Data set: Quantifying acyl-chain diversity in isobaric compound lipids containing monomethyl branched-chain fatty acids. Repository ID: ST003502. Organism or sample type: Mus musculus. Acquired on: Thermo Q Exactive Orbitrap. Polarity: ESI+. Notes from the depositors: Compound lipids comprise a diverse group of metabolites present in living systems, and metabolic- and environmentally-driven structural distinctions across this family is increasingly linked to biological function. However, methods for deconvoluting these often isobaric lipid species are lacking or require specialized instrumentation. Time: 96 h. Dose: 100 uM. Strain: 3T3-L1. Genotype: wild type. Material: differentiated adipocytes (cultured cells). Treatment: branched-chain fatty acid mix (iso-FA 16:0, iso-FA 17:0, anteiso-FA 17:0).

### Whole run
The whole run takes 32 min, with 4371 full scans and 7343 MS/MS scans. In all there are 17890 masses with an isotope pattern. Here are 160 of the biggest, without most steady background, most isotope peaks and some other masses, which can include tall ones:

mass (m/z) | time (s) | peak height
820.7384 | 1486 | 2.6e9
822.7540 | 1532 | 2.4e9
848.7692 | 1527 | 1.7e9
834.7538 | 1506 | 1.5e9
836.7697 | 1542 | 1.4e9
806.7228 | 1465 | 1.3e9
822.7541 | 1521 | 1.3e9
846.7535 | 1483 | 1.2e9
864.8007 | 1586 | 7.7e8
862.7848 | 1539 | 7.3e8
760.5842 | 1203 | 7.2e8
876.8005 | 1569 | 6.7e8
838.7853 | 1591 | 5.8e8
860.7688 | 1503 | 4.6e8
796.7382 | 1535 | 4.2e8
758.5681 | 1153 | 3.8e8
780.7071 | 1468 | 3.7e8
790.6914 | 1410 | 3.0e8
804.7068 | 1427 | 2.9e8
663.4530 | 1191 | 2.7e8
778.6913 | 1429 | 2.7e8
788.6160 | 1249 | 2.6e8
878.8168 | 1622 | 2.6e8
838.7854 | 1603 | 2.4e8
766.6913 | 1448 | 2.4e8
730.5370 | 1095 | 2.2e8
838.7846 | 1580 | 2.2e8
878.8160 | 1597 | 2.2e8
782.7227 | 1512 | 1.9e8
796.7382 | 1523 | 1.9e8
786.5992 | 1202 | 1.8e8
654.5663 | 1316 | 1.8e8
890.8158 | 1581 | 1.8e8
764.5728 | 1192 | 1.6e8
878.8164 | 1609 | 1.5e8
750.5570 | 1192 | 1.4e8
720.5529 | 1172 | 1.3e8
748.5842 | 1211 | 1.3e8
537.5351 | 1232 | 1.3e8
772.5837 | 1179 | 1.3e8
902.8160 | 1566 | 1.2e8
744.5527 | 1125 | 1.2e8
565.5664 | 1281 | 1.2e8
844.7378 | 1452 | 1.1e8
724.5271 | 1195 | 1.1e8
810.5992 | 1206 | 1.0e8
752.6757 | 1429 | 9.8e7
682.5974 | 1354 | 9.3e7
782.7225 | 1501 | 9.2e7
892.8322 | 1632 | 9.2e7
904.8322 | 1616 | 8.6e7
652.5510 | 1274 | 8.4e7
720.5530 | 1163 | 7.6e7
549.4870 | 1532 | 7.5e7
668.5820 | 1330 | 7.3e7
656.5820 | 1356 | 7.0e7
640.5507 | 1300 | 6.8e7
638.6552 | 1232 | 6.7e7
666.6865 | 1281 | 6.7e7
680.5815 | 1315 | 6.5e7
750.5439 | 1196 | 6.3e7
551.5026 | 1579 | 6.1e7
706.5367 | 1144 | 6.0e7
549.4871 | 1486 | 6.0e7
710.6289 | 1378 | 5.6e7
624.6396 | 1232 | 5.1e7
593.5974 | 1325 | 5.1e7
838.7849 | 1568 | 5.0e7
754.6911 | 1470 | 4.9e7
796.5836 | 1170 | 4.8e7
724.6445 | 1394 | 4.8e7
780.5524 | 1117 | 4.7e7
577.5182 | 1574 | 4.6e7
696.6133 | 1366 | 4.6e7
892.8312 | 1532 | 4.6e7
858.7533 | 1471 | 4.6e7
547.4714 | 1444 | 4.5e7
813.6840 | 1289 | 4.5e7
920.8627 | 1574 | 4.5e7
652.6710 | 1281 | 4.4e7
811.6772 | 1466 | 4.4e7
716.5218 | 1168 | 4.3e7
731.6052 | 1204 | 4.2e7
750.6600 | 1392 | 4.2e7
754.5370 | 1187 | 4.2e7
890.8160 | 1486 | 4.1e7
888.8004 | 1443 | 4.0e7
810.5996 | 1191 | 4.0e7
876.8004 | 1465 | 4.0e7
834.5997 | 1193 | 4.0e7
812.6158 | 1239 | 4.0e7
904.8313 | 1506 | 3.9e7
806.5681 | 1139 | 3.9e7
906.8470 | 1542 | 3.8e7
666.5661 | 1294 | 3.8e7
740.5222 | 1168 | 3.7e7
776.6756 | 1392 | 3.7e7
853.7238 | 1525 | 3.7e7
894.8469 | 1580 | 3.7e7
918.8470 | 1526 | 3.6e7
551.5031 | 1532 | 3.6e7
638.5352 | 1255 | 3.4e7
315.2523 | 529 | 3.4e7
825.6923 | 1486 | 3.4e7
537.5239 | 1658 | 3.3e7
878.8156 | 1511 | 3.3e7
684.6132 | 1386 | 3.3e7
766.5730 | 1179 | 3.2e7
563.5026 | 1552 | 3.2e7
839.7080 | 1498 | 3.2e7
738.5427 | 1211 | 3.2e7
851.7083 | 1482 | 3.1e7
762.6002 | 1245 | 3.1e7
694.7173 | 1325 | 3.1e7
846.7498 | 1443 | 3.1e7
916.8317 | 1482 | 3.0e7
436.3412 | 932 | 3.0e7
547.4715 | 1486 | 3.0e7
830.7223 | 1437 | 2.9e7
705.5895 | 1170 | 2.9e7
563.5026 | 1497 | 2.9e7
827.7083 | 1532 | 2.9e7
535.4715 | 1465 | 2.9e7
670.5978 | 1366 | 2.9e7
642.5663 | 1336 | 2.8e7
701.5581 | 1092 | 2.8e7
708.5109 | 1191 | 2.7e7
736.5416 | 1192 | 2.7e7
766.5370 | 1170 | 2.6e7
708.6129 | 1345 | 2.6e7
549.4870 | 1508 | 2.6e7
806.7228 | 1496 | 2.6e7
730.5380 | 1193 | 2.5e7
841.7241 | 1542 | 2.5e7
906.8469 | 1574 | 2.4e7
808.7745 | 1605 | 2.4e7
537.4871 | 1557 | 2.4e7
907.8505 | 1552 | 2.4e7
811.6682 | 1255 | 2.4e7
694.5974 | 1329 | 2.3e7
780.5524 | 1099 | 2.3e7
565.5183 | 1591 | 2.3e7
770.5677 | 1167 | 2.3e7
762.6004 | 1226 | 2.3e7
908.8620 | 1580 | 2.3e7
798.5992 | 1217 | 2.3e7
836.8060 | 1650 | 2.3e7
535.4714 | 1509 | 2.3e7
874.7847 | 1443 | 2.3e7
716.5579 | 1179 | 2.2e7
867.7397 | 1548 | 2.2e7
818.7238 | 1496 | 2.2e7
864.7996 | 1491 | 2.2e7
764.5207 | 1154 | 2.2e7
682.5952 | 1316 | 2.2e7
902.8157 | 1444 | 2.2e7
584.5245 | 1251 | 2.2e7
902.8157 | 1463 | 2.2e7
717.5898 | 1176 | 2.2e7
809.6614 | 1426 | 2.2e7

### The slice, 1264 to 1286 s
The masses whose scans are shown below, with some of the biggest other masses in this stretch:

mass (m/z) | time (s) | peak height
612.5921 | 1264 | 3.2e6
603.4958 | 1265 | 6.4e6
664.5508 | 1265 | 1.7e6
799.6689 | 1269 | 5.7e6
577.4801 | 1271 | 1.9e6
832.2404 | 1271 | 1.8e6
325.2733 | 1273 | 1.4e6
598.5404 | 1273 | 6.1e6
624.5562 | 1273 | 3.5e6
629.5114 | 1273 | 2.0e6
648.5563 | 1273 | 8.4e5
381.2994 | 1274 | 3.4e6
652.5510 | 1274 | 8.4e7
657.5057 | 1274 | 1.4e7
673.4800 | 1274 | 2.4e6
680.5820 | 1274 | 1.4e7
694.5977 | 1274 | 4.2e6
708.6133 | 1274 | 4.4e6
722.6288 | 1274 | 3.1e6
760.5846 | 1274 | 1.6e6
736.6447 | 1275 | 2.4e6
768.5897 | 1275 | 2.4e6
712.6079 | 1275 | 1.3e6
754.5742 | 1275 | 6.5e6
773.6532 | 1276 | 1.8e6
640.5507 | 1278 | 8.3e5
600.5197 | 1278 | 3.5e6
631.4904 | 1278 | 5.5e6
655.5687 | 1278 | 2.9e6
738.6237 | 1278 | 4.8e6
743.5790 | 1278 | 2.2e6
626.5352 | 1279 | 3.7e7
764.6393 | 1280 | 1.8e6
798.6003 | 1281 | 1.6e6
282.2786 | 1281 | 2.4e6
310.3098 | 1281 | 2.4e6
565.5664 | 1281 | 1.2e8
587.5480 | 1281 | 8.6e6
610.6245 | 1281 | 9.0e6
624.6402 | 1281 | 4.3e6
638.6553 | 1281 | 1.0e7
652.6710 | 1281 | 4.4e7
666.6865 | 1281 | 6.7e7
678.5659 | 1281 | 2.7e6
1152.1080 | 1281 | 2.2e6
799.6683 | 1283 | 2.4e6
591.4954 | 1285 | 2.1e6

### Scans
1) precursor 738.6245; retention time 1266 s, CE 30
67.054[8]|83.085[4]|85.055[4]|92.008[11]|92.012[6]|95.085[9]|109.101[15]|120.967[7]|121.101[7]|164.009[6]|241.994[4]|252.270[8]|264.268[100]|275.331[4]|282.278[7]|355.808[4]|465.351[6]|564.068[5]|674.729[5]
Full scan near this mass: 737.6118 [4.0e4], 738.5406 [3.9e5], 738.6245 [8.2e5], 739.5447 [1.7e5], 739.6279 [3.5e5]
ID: Composition C44H84NO7+; not identified further. A better scan would help confirm this.

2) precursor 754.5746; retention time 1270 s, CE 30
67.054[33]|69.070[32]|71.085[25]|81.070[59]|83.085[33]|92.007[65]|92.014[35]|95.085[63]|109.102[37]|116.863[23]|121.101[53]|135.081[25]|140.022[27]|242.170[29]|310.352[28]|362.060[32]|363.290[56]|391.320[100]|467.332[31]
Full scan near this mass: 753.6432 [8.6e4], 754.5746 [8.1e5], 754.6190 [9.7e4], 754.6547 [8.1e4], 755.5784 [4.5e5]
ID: Assigned ions: 391.320 C25H43O3+, 363.290 C23H39O3+, 95.085 C7H11+, 81.070 C6H9+. Likely the lipid PE 38:2 (C43H82NO8P, [M+H-H2O]+).

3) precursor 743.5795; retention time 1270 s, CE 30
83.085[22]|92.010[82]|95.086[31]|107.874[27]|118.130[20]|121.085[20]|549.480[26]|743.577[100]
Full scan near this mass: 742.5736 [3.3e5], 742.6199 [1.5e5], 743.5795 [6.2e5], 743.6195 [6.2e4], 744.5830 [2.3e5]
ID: A weak lead: PE 37:1, C42H82NO8P, [M+H-H2O]+. The selected precursor is its M+1 isotope peak.

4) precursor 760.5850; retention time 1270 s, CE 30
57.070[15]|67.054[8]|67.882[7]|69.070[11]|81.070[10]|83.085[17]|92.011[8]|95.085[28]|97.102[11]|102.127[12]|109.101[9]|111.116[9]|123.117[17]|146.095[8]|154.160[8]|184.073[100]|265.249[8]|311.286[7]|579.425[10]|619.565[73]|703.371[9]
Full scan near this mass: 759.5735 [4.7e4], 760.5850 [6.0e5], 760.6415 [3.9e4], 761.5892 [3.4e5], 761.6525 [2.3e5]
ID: Assigned product ions: 619.565 C40H75O4+, 184.073 C5H15NO4P+. Composition C42H83NO8P+; not identified further. Class: Glycerophospholipids.

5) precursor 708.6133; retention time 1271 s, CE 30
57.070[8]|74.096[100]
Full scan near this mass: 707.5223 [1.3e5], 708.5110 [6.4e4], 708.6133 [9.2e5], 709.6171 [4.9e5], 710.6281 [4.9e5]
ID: Formula candidates: C43H82NO6+ 0.89. Fragments with one fitting formula: 74.096 C4H12N+, 57.070 C4H9+.

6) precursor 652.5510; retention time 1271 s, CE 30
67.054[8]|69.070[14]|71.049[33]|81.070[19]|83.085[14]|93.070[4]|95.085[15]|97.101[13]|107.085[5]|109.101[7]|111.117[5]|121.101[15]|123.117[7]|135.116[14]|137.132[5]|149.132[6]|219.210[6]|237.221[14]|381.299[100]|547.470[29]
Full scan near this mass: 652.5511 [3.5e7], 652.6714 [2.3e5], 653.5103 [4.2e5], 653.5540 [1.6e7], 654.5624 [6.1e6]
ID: Assigned ions: 547.470 C35H63O4+, 381.299 C23H41O4+, 81.070 C6H9+, 71.049 C4H7O+. Ion formula probably C39H74NO6+.

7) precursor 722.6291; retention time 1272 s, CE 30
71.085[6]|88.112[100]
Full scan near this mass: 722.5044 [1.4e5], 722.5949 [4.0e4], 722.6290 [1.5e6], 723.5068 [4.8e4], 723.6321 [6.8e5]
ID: The ion is best explained as C44H84NO6+.

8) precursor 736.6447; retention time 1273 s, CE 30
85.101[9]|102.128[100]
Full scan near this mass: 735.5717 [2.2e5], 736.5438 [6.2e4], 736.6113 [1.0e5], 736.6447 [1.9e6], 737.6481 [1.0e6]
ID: Ion formula probably C45H86NO6+.

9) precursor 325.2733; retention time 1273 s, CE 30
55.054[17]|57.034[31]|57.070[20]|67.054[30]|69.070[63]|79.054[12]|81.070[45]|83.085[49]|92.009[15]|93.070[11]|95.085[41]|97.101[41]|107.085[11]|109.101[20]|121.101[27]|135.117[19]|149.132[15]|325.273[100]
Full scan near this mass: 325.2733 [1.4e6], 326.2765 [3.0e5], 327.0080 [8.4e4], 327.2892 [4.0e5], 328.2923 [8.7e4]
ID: Peaks explained: 83.085 C6H11+, 69.070 C5H9+. Composition C20H37O3+; not identified further. Class: Glycerolipids.

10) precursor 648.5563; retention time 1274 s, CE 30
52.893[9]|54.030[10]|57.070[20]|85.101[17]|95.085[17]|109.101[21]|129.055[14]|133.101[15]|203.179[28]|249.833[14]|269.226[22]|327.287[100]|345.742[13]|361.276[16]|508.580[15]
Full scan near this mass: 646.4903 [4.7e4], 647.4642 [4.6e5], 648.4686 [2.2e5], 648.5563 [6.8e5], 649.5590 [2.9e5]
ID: Composition C40H74NO5+; not identified further.

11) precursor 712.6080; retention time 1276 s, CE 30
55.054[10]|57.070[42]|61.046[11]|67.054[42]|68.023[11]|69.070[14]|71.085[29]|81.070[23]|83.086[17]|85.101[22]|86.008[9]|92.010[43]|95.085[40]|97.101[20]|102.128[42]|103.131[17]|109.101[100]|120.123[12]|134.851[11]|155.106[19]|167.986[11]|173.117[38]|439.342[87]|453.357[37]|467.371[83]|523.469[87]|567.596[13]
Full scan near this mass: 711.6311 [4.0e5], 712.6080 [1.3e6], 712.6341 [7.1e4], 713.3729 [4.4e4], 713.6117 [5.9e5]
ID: Fragments: 523.469 C33H63O4+, 439.342 C26H47O5+, 109.101 C8H13+. Composition C42H82NO7+; not identified further.

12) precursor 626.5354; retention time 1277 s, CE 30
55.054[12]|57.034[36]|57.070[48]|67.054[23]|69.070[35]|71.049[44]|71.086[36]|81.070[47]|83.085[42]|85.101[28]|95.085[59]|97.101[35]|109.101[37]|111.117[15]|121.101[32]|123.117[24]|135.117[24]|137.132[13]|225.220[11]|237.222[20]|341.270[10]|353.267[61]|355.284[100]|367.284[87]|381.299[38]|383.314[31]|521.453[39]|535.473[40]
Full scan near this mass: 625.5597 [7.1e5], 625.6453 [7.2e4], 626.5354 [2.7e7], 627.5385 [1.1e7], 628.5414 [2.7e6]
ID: Composition C37H72NO6+; not identified further.

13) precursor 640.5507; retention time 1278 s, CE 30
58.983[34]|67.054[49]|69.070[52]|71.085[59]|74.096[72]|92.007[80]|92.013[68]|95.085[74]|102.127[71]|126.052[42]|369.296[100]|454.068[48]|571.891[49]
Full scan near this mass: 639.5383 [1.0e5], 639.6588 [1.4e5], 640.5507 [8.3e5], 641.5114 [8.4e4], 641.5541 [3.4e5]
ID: Composition C38H74NO6+; not identified further. A better scan would help confirm this.

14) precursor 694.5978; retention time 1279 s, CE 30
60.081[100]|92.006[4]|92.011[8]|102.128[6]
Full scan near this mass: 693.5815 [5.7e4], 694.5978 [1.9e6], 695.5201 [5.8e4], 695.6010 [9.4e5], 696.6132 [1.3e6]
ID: Ion formula probably C42H80NO6+. A better scan would help confirm this.

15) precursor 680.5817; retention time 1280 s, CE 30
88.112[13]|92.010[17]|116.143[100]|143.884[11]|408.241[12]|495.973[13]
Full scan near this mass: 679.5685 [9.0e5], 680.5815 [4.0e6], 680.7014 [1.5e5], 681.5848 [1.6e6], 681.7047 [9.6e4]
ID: Formula candidates: C41H78NO6+ 0.53. Fragments with one fitting formula: 116.143 C7H18N+, 88.112 C5H14N+.

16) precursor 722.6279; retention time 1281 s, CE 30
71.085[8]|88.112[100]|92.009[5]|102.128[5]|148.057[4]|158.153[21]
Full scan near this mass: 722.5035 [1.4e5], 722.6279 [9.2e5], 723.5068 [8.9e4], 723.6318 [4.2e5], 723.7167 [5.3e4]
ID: Formula candidates: C44H84NO6+ 0.79. Fragments with one fitting formula: 102.128 C6H16N+, 88.112 C5H14N+, 71.085 C5H11+.

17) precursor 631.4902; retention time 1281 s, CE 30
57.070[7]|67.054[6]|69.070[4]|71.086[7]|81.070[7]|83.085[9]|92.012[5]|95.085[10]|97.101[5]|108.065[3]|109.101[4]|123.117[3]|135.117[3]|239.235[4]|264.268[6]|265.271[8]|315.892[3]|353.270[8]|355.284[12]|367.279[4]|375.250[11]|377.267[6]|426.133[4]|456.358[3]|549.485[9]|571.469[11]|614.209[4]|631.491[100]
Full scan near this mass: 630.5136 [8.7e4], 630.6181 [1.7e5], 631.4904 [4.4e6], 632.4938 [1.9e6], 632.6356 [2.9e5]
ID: C37H68NaO6+; most likely C37H68O6 as [M+Na]+. No structure assigned.

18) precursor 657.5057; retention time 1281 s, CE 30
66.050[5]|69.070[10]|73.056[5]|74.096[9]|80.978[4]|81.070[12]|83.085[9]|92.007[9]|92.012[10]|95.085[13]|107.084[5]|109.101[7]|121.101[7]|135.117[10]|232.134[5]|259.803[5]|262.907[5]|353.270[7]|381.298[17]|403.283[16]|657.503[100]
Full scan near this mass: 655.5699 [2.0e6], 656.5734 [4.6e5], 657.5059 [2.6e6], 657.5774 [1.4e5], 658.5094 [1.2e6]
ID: Elutes with scan 6, and the two masses fit one molecule, C39H70O6, as [M+NH4]+ there and [M+Na]+ here. So this ion is probably C39H70NaO6+.

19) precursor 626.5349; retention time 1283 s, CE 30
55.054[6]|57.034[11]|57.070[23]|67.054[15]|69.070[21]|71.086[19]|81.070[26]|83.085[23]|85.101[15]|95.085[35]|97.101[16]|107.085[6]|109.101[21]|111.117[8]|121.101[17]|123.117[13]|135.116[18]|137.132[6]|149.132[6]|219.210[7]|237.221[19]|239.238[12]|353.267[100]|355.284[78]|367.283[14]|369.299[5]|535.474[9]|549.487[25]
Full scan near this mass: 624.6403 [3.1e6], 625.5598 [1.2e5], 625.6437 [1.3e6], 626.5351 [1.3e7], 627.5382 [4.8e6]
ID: Elutes with scan 17, and the two masses fit one molecule, C37H68O6, as [M+Na]+ there and [M+NH4]+ here. The ion is then C37H72NO6+.

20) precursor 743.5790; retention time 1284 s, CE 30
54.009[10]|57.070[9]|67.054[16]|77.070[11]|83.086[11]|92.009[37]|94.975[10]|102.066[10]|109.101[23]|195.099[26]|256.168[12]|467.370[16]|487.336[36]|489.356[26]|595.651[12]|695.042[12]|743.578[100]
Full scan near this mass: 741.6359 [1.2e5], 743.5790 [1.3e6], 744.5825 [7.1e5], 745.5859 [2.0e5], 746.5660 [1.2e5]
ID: Composition C44H80NaO7+; not identified further. A better scan would help confirm this.

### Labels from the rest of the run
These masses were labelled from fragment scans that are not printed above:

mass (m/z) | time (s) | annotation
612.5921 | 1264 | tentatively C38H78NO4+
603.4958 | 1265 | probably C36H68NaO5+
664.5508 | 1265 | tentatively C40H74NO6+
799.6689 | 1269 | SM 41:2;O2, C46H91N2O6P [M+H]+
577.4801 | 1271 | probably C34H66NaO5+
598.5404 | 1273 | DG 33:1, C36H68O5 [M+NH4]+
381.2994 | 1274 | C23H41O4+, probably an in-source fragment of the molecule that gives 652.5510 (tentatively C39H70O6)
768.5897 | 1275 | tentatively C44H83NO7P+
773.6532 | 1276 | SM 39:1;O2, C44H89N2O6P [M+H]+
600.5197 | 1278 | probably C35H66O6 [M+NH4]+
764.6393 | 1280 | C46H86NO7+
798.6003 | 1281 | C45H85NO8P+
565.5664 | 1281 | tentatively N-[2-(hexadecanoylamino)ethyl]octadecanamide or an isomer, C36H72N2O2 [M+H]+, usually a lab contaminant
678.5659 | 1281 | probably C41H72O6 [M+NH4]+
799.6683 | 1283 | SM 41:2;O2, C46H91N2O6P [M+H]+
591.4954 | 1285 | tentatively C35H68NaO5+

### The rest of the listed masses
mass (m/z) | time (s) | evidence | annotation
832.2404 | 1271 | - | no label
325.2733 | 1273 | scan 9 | C20H37O3+
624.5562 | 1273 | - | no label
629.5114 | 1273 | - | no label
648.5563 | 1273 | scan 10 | probably C40H74NO5+
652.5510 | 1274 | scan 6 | tentatively C39H74NO6+, which with 657.5057, 673.4800 and 381.2994 fits [M+NH4]+ of C39H70O6
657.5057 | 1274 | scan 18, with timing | probably [M+Na]+ of the molecule that gives 652.5510 (tentatively C39H70O6)
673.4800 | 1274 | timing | probably [M+K]+ of the molecule that gives 652.5510 (tentatively C39H70O6)
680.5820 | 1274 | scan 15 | no label
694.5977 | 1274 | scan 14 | tentatively C42H80NO6+
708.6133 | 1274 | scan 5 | no label
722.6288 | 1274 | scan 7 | C44H84NO6+
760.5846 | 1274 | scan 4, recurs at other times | C42H83NO8P+ (perhaps background, or a peak's tail)
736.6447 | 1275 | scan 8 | tentatively C45H86NO6+
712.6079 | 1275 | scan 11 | C42H82NO7+
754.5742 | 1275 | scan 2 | likely PE 38:2, C43H82NO8P [M+H-H2O]+
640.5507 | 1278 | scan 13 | probably C38H74NO6+
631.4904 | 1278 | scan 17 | probably C37H68O6 [M+Na]+
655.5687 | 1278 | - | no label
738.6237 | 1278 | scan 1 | probably C44H84NO7+
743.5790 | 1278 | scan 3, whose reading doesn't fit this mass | no label
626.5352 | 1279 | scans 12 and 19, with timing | probably [M+NH4]+ of the molecule that gives 631.4904 (C37H68O6)
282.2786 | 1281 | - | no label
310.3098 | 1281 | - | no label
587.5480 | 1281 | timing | probably [M+Na]+ of the molecule that gives 565.5664 (tentatively N-[2-(hexadecanoylamino)ethyl]octadecanamide or an isomer), usually a lab contaminant
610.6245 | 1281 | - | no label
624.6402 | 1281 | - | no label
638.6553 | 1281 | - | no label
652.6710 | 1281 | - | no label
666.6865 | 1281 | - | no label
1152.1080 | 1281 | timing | probably [2M+Na]+ of the molecule that gives 565.5664 (tentatively N-[2-(hexadecanoylamino)ethyl]octadecanamide or an isomer), usually a lab contaminant

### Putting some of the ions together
- At 1274 s, 4 masses probably come from one molecule, C39H70O6: 652.5510 [M+NH4]+, 657.5057 [M+Na]+, 673.4800 [M+K]+ and 381.2994 fragment.
- At 1278 s, 2 masses probably come from one molecule, C37H68O6: 631.4904 [M+Na]+ and 626.5352 [M+NH4]+.
- At 1281 s, 3 masses probably come from one molecule, tentatively N-[2-(hexadecanoylamino)ethyl]octadecanamide or an isomer (C36H72N2O2), usually a lab contaminant: 565.5664 [M+H]+, 587.5480 [M+Na]+ and 1152.1080 [2M+Na]+.